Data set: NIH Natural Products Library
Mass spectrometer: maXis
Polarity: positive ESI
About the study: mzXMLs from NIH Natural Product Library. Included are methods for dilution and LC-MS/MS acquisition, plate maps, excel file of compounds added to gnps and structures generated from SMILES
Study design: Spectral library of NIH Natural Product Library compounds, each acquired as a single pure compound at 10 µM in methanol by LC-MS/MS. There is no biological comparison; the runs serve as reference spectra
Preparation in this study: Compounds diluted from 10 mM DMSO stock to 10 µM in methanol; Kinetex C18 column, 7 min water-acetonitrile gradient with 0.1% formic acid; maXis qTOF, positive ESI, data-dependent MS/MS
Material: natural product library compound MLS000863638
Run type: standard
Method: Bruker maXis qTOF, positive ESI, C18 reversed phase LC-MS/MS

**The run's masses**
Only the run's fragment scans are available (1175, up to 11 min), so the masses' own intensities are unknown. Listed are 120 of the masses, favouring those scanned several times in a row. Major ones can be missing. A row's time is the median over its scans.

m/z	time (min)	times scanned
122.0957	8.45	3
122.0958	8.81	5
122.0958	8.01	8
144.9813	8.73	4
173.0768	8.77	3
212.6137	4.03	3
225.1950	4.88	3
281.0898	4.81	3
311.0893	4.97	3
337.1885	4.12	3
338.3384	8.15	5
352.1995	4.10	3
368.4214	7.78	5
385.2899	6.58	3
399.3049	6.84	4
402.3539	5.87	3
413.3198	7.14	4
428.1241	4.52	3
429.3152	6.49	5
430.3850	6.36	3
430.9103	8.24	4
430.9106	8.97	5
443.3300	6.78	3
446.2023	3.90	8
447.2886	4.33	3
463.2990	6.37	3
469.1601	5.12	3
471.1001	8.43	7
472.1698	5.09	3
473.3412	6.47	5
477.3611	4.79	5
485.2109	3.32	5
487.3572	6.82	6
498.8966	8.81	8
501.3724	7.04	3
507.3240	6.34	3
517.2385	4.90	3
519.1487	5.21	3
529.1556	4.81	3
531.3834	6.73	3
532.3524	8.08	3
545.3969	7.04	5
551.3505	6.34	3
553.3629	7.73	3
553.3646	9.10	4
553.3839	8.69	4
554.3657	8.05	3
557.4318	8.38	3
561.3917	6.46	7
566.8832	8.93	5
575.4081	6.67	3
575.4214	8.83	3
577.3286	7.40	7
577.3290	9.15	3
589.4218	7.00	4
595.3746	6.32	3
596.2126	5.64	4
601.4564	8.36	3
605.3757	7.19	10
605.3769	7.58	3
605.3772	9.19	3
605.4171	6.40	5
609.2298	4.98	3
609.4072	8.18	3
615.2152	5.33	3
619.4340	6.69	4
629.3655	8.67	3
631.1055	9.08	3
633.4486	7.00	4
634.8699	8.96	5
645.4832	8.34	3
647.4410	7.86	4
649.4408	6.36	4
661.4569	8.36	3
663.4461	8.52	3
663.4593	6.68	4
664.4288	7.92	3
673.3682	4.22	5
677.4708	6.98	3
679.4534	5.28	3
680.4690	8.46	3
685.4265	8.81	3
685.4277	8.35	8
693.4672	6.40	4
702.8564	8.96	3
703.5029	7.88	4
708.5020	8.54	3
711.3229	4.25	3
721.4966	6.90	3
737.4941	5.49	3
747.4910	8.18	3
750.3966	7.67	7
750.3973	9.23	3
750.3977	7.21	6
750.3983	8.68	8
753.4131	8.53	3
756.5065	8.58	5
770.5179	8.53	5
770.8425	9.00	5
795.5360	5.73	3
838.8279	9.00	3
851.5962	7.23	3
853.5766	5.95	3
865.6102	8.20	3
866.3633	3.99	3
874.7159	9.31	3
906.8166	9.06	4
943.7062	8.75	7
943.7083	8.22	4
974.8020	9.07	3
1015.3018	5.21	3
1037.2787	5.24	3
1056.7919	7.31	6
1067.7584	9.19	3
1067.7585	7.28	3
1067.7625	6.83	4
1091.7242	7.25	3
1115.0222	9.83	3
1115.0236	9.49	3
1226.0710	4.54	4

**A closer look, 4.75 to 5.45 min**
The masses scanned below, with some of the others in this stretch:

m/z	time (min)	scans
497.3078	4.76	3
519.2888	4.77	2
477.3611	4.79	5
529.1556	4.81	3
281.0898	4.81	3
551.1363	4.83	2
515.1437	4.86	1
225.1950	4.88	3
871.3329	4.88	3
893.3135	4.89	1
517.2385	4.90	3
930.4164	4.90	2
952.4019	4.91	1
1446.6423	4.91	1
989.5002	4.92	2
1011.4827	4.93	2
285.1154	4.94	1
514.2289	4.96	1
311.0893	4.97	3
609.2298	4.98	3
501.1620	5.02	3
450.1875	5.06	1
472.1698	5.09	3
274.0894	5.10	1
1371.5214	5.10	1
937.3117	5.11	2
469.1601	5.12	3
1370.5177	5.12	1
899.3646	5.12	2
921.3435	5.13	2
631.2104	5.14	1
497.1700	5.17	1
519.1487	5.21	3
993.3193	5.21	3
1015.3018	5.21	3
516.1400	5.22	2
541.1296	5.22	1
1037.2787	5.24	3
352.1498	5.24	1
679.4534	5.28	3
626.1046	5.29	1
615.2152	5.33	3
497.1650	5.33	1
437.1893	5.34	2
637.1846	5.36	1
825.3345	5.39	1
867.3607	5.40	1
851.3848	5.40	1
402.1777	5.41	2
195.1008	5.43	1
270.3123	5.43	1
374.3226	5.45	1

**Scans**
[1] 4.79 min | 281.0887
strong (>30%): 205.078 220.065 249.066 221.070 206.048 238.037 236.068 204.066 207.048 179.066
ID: Losses from the precursor: CH3NO to 236.068, C2H4O2 to 221.070.

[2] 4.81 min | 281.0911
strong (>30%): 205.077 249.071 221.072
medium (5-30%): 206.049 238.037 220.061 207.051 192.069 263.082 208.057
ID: Best ion formula, uncertain: C16H13N2O3+. (p = 0.57).
Fragment ions: 263.082 = C16H11N2O2+ loss of H2O | 221.072 = C14H9N2O+ loss of C2H4O2 | 205.077 = C14H9N2+ loss of C2H4O3

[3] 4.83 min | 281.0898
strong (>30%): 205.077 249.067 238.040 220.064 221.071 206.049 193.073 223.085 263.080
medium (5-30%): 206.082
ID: Losses from the precursor: H2O to 263.080, CH4O to 249.067, C2H4O2 to 221.071. Candidate ion formulas, none certain: C16H13N2O3+, score 0.29.

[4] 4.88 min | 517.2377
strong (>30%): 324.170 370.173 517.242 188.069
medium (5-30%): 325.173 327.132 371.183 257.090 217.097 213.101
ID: [M+Na]+ of C27H34N4O5; probably CCC(C)C(NC(=O)N1c2ccccc2NC(=O)C1C(C)C)C(=O)NC(Cc1ccccc1)C(=O)O or a near isomer. (p = 0.74). Class: Carboxylic acids and derivatives.
Candidates for C27H34N4O5 [M+Na]+, with the chance of each: CCC(C)C(NC(=O)N1c2ccccc2NC(=O)C1C(C)C)C(=O)NC(Cc1ccccc1)C(=O)O 9% | CC(C)CC(NC(=O)N1c2ccccc2NC(=O)C1C(C)C)C(=O)NC(Cc1ccccc1)C(=O)O 7% | none of these 84%

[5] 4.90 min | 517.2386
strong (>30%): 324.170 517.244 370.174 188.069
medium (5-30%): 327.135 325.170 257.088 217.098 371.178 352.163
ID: [M+Na]+ of C27H34N4O5; probably CCC(C)C(NC(=O)N1c2ccccc2NC(=O)C1C(C)C)C(=O)NC(Cc1ccccc1)C(=O)O or a near isomer. (p = 0.75). Class: Carboxylic acids and derivatives.
Candidates for C27H34N4O5 [M+Na]+, with the chance of each: CCC(C)C(NC(=O)N1c2ccccc2NC(=O)C1C(C)C)C(=O)NC(Cc1ccccc1)C(=O)O 10% | CC(C)CC(NC(=O)N1c2ccccc2NC(=O)C1C(C)C)C(=O)NC(Cc1ccccc1)C(=O)O 7% | none of these 83%

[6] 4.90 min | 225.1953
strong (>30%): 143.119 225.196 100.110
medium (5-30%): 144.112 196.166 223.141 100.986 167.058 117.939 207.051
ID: The ion is C13H25N2O+. A better scan would help confirm this.

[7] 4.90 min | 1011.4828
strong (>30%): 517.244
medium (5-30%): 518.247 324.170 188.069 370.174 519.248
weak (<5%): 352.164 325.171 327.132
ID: Comes out with scan 4, and together they fit one molecule, C27H34N4O5, as [M+Na]+ there and [2M+Na]+ here. The ion is then C54H68N8NaO10+.
Candidates for C27H34N4O5 [2M+Na]+, with the chance of each: CC(C)CC(NC(=O)N1c2ccccc2NC(=O)C1C(C)C)C(=O)NC(Cc1ccccc1)C(=O)O 12% | CCC(C)C(NC(=O)N1c2ccccc2NC(=O)C1C(C)C)C(=O)NC(Cc1ccccc1)C(=O)O 11% | none of these 77%

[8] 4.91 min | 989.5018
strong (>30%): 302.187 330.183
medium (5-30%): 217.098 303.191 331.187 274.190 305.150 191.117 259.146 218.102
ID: Best ion formula, uncertain: C54H69N8O10+. This ion alone may not settle the call. (p = 0.73).
Fragment ions: 302.187 = C17H24N3O2+ | 217.098 = C12H13N2O2+

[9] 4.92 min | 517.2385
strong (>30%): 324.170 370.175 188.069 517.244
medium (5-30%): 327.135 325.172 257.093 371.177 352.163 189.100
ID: [M+Na]+ of C27H34N4O5; probably CCC(C)C(NC(=O)N1c2ccccc2NC(=O)C1C(C)C)C(=O)NC(Cc1ccccc1)C(=O)O or a near isomer. (p = 0.75). Class: Carboxylic acids and derivatives.
Candidates for C27H34N4O5 [M+Na]+, with the chance of each: CCC(C)C(NC(=O)N1c2ccccc2NC(=O)C1C(C)C)C(=O)NC(Cc1ccccc1)C(=O)O 10% | CC(C)CC(NC(=O)N1c2ccccc2NC(=O)C1C(C)C)C(=O)NC(Cc1ccccc1)C(=O)O 7% | none of these 83%

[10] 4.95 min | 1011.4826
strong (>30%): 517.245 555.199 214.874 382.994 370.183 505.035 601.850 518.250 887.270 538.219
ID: Comes out with scan 4, and the two masses fit one molecule, C27H34N4O5, as [M+Na]+ there and [2M+Na]+ here. So this ion is probably C54H68N8NaO10+.

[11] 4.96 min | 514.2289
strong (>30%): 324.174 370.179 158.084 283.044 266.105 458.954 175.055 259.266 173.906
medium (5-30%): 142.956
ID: Candidate ion formulas, none certain: C24H36NO11+, score 0.13.

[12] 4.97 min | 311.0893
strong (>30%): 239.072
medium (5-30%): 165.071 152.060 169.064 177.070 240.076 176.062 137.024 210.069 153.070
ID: C18H15O5+; most likely C18H14O5 as [M+H]+. No structure assigned. (p = 0.92). Class: Neoflavonoids.
Candidates for C18H14O5 [M+H]+, with the chance of each: 2-[(2-oxo-4-phenyl-2H-chromen-7-yl)oxy]propanoic acid, CC(Oc1ccc2c(-c3ccccc3)cc(=O)oc2c1)C(=O)O 52% | 3-(2-oxo-4-phenylchromen-7-yl)oxypropanoic acid, O=C(O)CCOc1ccc2c(-c3ccccc3)cc(=O)oc2c1 4% | none of these 44%
Fragment ions: 239.072 = C15H11O3+ loss of C3H4O2 | 177.070 = C14H9+ loss of C4H6O5 | 169.064 = C12H9O+ loss of C6H6O4 | 165.071 = C13H9+ loss of C5H6O5 | 153.070 = C12H9+ loss of C6H6O5 | 137.024 = C7H5O3+ loss of C11H10O2

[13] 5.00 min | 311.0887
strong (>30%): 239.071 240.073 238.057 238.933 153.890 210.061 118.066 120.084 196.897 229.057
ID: The ion is C18H15O5+. A better scan would help confirm this. Some main peaks are unassigned, so the spectrum may be mixed.

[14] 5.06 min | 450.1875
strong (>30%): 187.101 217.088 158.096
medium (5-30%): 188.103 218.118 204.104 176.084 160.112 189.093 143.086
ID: [M+H]+ of C26H27NO6; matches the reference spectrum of O=c1oc2c(C)c(OCC(=O)N3CCC(C(=O)O)(c4ccccc4)CC3)ccc2c(C)c1C. Belongs to Piperidines.
Fragment ions: 218.118 = C13H16NO2+ | 217.088 = C13H13O3+ | 204.104 = C12H14NO2+ | 189.093 = C12H13O2+ | 160.112 = C11H14N+ | 158.096 = C11H12N+ | 143.086 = C11H11+

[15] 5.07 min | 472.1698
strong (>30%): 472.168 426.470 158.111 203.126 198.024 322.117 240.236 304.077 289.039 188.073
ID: Elutes with scan 14, and the two masses fit one molecule, C26H27NO6, as [M+H]+ there and [M+Na]+ here. So this ion is probably C26H27NNaO6+.
Fragment ions: 304.077 = C13H15NNaO6+ loss of C13H12 | 203.126 = C10H19O4+ | 188.073 = C11H10NO2+

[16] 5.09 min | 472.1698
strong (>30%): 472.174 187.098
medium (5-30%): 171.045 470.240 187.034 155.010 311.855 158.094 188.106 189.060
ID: Appears at about the same time as scan 14, and together they fit one molecule, C26H27NO6, as [M+H]+ there and [M+Na]+ here. [M+Na]+ of C26H27NO6; probably Cc1c(C)c2ccc(OCC(=O)N3CCC(C(=O)O)(c4ccccc4)CC3)c(C)c2oc1=O or a near isomer. (p = 0.71). Class: Piperidines. This ion alone may not settle the call.
Fragment ions: 472.174 = C26H27NNaO6+ (precursor) | 187.098 = C9H15O4+ | 171.045 = C11H7O2+ | 158.094 = C9H13NNa+

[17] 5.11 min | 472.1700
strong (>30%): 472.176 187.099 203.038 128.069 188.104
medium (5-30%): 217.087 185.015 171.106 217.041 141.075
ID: Elutes with scan 14, and together they fit one molecule, C26H27NO6, as [M+H]+ there and [M+Na]+ here. [M+Na]+ of C26H27NO6; probably Cc1c(C)c2ccc(OCC(=O)N3CCC(C(=O)O)(c4ccccc4)CC3)c(C)c2oc1=O or a near isomer. (p = 0.73). Class: Piperidines. This ion alone may not settle the call.
Fragment ions: 472.176 = C26H27NNaO6+ (precursor) | 188.104 = C10H15NNaO+ | 187.099 = C9H15O4+ | 128.069 = C4H11NNaO2+

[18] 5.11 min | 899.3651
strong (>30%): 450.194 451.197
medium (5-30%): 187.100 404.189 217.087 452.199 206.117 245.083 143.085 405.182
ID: Appears at about the same time as scan 14, and together they fit one molecule, C26H27NO6, as [M+H]+ there and [2M+H]+ here. So this ion is probably C52H55N2O12+.
Fragment ions: 245.083 = C14H13O4+ | 217.087 = C13H13O3+ | 206.117 = C12H16NO2+ | 143.085 = C11H11+

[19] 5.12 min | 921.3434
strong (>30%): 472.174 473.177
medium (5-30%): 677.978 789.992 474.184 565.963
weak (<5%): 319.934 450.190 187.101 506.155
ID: Elutes with scan 14, and the two masses fit one molecule, C26H27NO6, as [M+H]+ there and [2M+Na]+ here. Tentatively Cc1c(C)c2ccc(OCC(=O)N3CCC(C(=O)O)(c4ccccc4)CC3)c(C)c2oc1=O or a related isomer (C26H27NO6, [2M+Na]+). This ion alone may not settle the call. (p = 0.56)

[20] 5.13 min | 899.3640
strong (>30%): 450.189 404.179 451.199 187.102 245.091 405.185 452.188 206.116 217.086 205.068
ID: Comes out with scan 14, and the two masses fit one molecule, C26H27NO6, as [M+H]+ there and [2M+H]+ here. That would make the ion C52H55N2O12+.
Fragment ions: 404.179 = C14H30NO12+ | 217.086 = C13H13O3+

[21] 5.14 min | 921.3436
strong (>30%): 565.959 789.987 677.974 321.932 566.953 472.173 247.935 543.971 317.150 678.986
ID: Appears at about the same time as scan 14, and the two masses fit one molecule, C26H27NO6, as [M+H]+ there and [2M+Na]+ here. That would make the ion C52H54N2NaO12+.

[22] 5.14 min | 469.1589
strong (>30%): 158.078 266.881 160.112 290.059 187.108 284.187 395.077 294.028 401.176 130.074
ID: Best ion formula, uncertain: C27H26NaO6+. This ion alone may not settle the call. Some main peaks are unassigned, so the spectrum may be mixed.

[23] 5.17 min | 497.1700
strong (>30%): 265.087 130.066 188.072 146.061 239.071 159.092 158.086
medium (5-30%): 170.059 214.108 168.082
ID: EiM07-19711, C29H24N2O6, [M+H]+, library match (level 2). SMILES CC(Oc1ccc2c(-c3ccccc3)cc(=O)oc2c1)C(=O)NC(Cc1c[nH]c2ccccc12)C(=O)O. (Phenylpropanoids and polyketides / Neoflavonoids).
Fragment ions: 265.087 = C17H13O3+ | 239.071 = C15H11O3+ | 188.072 = C11H10NO2+ | 168.082 = C12H10N+ | 159.092 = C10H11N2+ tryptophan immonium | 146.061 = C9H8NO+ | 130.066 = C9H8N+ indolylmethyl (quinolinium)

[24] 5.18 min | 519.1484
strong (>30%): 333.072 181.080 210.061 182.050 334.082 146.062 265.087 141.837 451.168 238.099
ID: Appears at about the same time as scan 23, and the two masses fit one molecule, C29H24N2O6, as [M+H]+ there and [M+Na]+ here. [M+Na]+ of C29H24N2O6; best candidate, uncertain: EiM07-19711, CC(Oc1ccc2c(-c3ccccc3)cc(=O)oc2c1)C(=O)NC(Cc1c[nH]c2ccccc12)C(=O)O. This ion alone may not settle the call. (p = 0.52).
Fragment ions: 334.082 = C21H13NNaO2+ loss of C8H11NO4 | 146.062 = C9H8NO+

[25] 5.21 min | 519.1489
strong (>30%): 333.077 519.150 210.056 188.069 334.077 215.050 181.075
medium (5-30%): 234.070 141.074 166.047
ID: Appears at about the same time as scan 23, and together they fit one molecule, C29H24N2O6, as [M+H]+ there and [M+Na]+ here. Tentatively EiM07-19711, CC(Oc1ccc2c(-c3ccccc3)cc(=O)oc2c1)C(=O)NC(Cc1c[nH]c2ccccc12)C(=O)O or a related isomer (C29H24N2O6, [M+Na]+). This ion alone may not settle the call. (p = 0.63).
Fragment ions: 519.150 = C29H24N2NaO6+ (precursor) | 210.056 = C13H8NO2+ | 166.047 = C6H9NNaO3+

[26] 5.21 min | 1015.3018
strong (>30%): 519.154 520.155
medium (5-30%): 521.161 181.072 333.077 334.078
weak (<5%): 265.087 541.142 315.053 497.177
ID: Tentatively EiM07-19711, CC(Oc1ccc2c(-c3ccccc3)cc(=O)oc2c1)C(=O)NC(Cc1c[nH]c2ccccc12)C(=O)O or a related isomer (C29H24N2O6, [2M+Na]+). This ion alone may not settle the call. (p = 0.56)

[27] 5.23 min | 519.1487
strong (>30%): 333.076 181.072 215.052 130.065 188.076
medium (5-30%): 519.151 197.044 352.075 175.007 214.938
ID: Comes out with scan 23, and the two masses fit one molecule, C29H24N2O6, as [M+H]+ there and [M+Na]+ here. Tentatively EiM07-19711, CC(Oc1ccc2c(-c3ccccc3)cc(=O)oc2c1)C(=O)NC(Cc1c[nH]c2ccccc12)C(=O)O or a related isomer (C29H24N2O6, [M+Na]+). This ion alone may not settle the call. (p = 0.59).
Fragment ions: 519.151 = C29H24N2NaO6+ (precursor) | 181.072 = C6H13O6+ | 130.065 = C9H8N+

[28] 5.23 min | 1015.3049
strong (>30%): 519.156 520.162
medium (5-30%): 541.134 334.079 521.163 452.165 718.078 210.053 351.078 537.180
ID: Best ion formula, uncertain: C58H48N4NaO12+. This ion alone may not settle the call. Some main peaks are unassigned, so the spectrum may be mixed.

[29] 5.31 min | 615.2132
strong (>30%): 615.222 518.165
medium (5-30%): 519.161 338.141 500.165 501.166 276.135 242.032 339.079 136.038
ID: Candidate ion formulas, none certain: C25H35N4O14+, score 0.08.

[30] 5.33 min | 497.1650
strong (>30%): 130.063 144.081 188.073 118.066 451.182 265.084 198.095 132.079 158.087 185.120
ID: [M+H]+ of C29H24N2O6; best candidate, uncertain: EiM07-19711, CC(Oc1ccc2c(-c3ccccc3)cc(=O)oc2c1)C(=O)NC(Cc1c[nH]c2ccccc12)C(=O)O. (p = 0.52).
Candidates for C29H24N2O6 [M+H]+, with the chance of each: EiM07-19711, CC(Oc1ccc2c(-c3ccccc3)cc(=O)oc2c1)C(=O)NC(Cc1c[nH]c2ccccc12)C(=O)O 52% | none of these 48%
Fragment ions: 188.073 = C11H10NO2+ | 144.081 = C10H10N+ | 132.079 = C9H10N+ | 118.066 = C8H8N+

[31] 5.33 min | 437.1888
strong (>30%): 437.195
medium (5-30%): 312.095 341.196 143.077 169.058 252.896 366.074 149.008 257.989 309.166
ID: Best ion formula, uncertain: C24H30NaO6+. A better scan would help confirm this.

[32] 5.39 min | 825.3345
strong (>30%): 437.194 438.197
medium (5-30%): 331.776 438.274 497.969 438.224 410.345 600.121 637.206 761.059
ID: Best ion formula, uncertain: C48H46N6NaO6+. This ion alone may not settle the call.

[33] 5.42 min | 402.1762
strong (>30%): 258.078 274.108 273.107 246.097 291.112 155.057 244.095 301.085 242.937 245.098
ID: Tentatively COc1ccccc1-c1nc(C(=O)NCC2CCCO2)cc2c1[nH]c1ccccc12 or a related isomer (C24H23N3O3, [M+H]+). A better scan would help confirm this. (p = 0.69).
Candidates for C24H23N3O3 [M+H]+, with the chance of each: COc1ccccc1-c1nc(C(=O)NCC2CCCO2)cc2c1[nH]c1ccccc12 15% | COc1ccccc1-c1[nH]c(C(=O)NCC2CCCO2)cc2c3ccccc3nc1-2 10% | COc1ccc(-c2[nH]c(C(=O)NCC3CCCO3)cc3c4ccccc4nc2-3)cc1 7% | COc1cccc(-c2[nH]c(C(=O)NCC3CCCO3)cc3c4ccccc4nc2-3)c1 5% | none of these 63%
Fragment ions: 301.085 = C20H13O3+ loss of C4H11N3 | 291.112 = C18H15N2O2+ loss of C6H9NO | 245.098 = C18H13O+ loss of C6H11N3O2 | 244.095 = C14H14NO3+ loss of C10H10N2

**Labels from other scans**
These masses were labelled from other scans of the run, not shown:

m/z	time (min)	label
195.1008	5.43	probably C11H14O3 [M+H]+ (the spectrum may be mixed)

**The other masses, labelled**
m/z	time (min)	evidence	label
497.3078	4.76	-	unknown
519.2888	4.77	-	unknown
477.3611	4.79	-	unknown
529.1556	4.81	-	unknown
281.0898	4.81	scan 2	tentatively C16H13N2O3+
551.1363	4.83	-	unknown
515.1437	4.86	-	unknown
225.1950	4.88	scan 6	probably C13H25N2O+
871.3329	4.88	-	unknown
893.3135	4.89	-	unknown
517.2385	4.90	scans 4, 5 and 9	likely CCC(C)C(NC(=O)N1c2ccccc2NC(=O)C1C(C)C)C(=O)NC(Cc1ccccc1)C(=O)O or an isomer, C27H34N4O5 [M+Na]+
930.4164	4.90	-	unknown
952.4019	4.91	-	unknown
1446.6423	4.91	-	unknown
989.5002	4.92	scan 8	tentatively C54H69N8O10+
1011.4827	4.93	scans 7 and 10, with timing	probably [2M+Na]+ of the molecule that gives 517.2385 (C27H34N4O5)
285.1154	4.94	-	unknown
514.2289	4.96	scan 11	unknown
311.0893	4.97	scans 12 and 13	probably C18H14O5 [M+H]+
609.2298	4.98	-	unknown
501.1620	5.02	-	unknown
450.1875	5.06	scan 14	putatively Cc1c(C)c2ccc(OCC(=O)N3CCC(C(=O)O)(c4ccccc4)CC3)c(C)c2oc1=O, C26H27NO6 [M+H]+
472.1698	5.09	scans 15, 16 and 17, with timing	probably [M+Na]+ of the molecule that gives 450.1875 (C26H27NO6)
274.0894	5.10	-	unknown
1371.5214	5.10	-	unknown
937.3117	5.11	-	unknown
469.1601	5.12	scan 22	tentatively C27H26NaO6+ (the spectrum may be mixed)
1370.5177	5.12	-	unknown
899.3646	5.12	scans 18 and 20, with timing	probably [2M+H]+ of the molecule that gives 450.1875 (C26H27NO6)
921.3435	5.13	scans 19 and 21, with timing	probably [2M+Na]+ of the molecule that gives 450.1875 (C26H27NO6)
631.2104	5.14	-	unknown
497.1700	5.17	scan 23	putatively EiM07-19711, C29H24N2O6 [M+H]+
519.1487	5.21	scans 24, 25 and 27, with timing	probably [M+Na]+ of the molecule that gives 497.1700 (putatively EiM07-19711)
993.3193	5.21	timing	probably [2M+H]+ of the molecule that gives 1015.3018 (tentatively EiM07-19711 or an isomer)
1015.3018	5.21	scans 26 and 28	tentatively EiM07-19711 or an isomer, C29H24N2O6 [2M+Na]+
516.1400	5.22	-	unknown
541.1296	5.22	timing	probably [M+2Na-H]+ of the molecule that gives 1015.3018 (tentatively EiM07-19711 or an isomer)
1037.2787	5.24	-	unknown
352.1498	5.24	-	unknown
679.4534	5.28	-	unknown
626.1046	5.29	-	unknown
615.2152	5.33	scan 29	unknown
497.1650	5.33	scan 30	tentatively EiM07-19711, C29H24N2O6 [M+H]+
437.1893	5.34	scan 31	tentatively C24H30NaO6+
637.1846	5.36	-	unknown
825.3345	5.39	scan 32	tentatively C48H46N6NaO6+
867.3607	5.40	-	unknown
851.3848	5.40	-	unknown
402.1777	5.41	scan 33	tentatively COc1ccccc1-c1nc(C(=O)NCC2CCCO2)cc2c1[nH]c1ccccc12 or an isomer, C24H23N3O3 [M+H]+
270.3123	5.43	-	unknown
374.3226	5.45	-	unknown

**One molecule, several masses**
- At 4.90 min, 2 masses probably come from one molecule, likely CCC(C)C(NC(=O)N1c2ccccc2NC(=O)C1C(C)C)C(=O)NC(Cc1ccccc1)C(=O)O or an isomer (C27H34N4O5): 517.2385 [M+Na]+ and 1011.4827 [2M+Na]+.
- At 5.06 min, 4 masses probably come from one molecule, putatively Cc1c(C)c2ccc(OCC(=O)N3CCC(C(=O)O)(c4ccccc4)CC3)c(C)c2oc1=O (C26H27NO6): 450.1875 [M+H]+, 472.1698 [M+Na]+, 899.3646 [2M+H]+ and 921.3435 [2M+Na]+.
- At 5.17 min, 2 masses probably come from one molecule, putatively EiM07-19711 (C29H24N2O6): 497.1700 [M+H]+ and 519.1487 [M+Na]+.
- At 5.21 min, 3 masses probably come from one molecule, tentatively EiM07-19711 or an isomer (C29H24N2O6): 1015.3018 [2M+Na]+, 541.1296 [M+2Na-H]+ and 993.3193 [2M+H]+.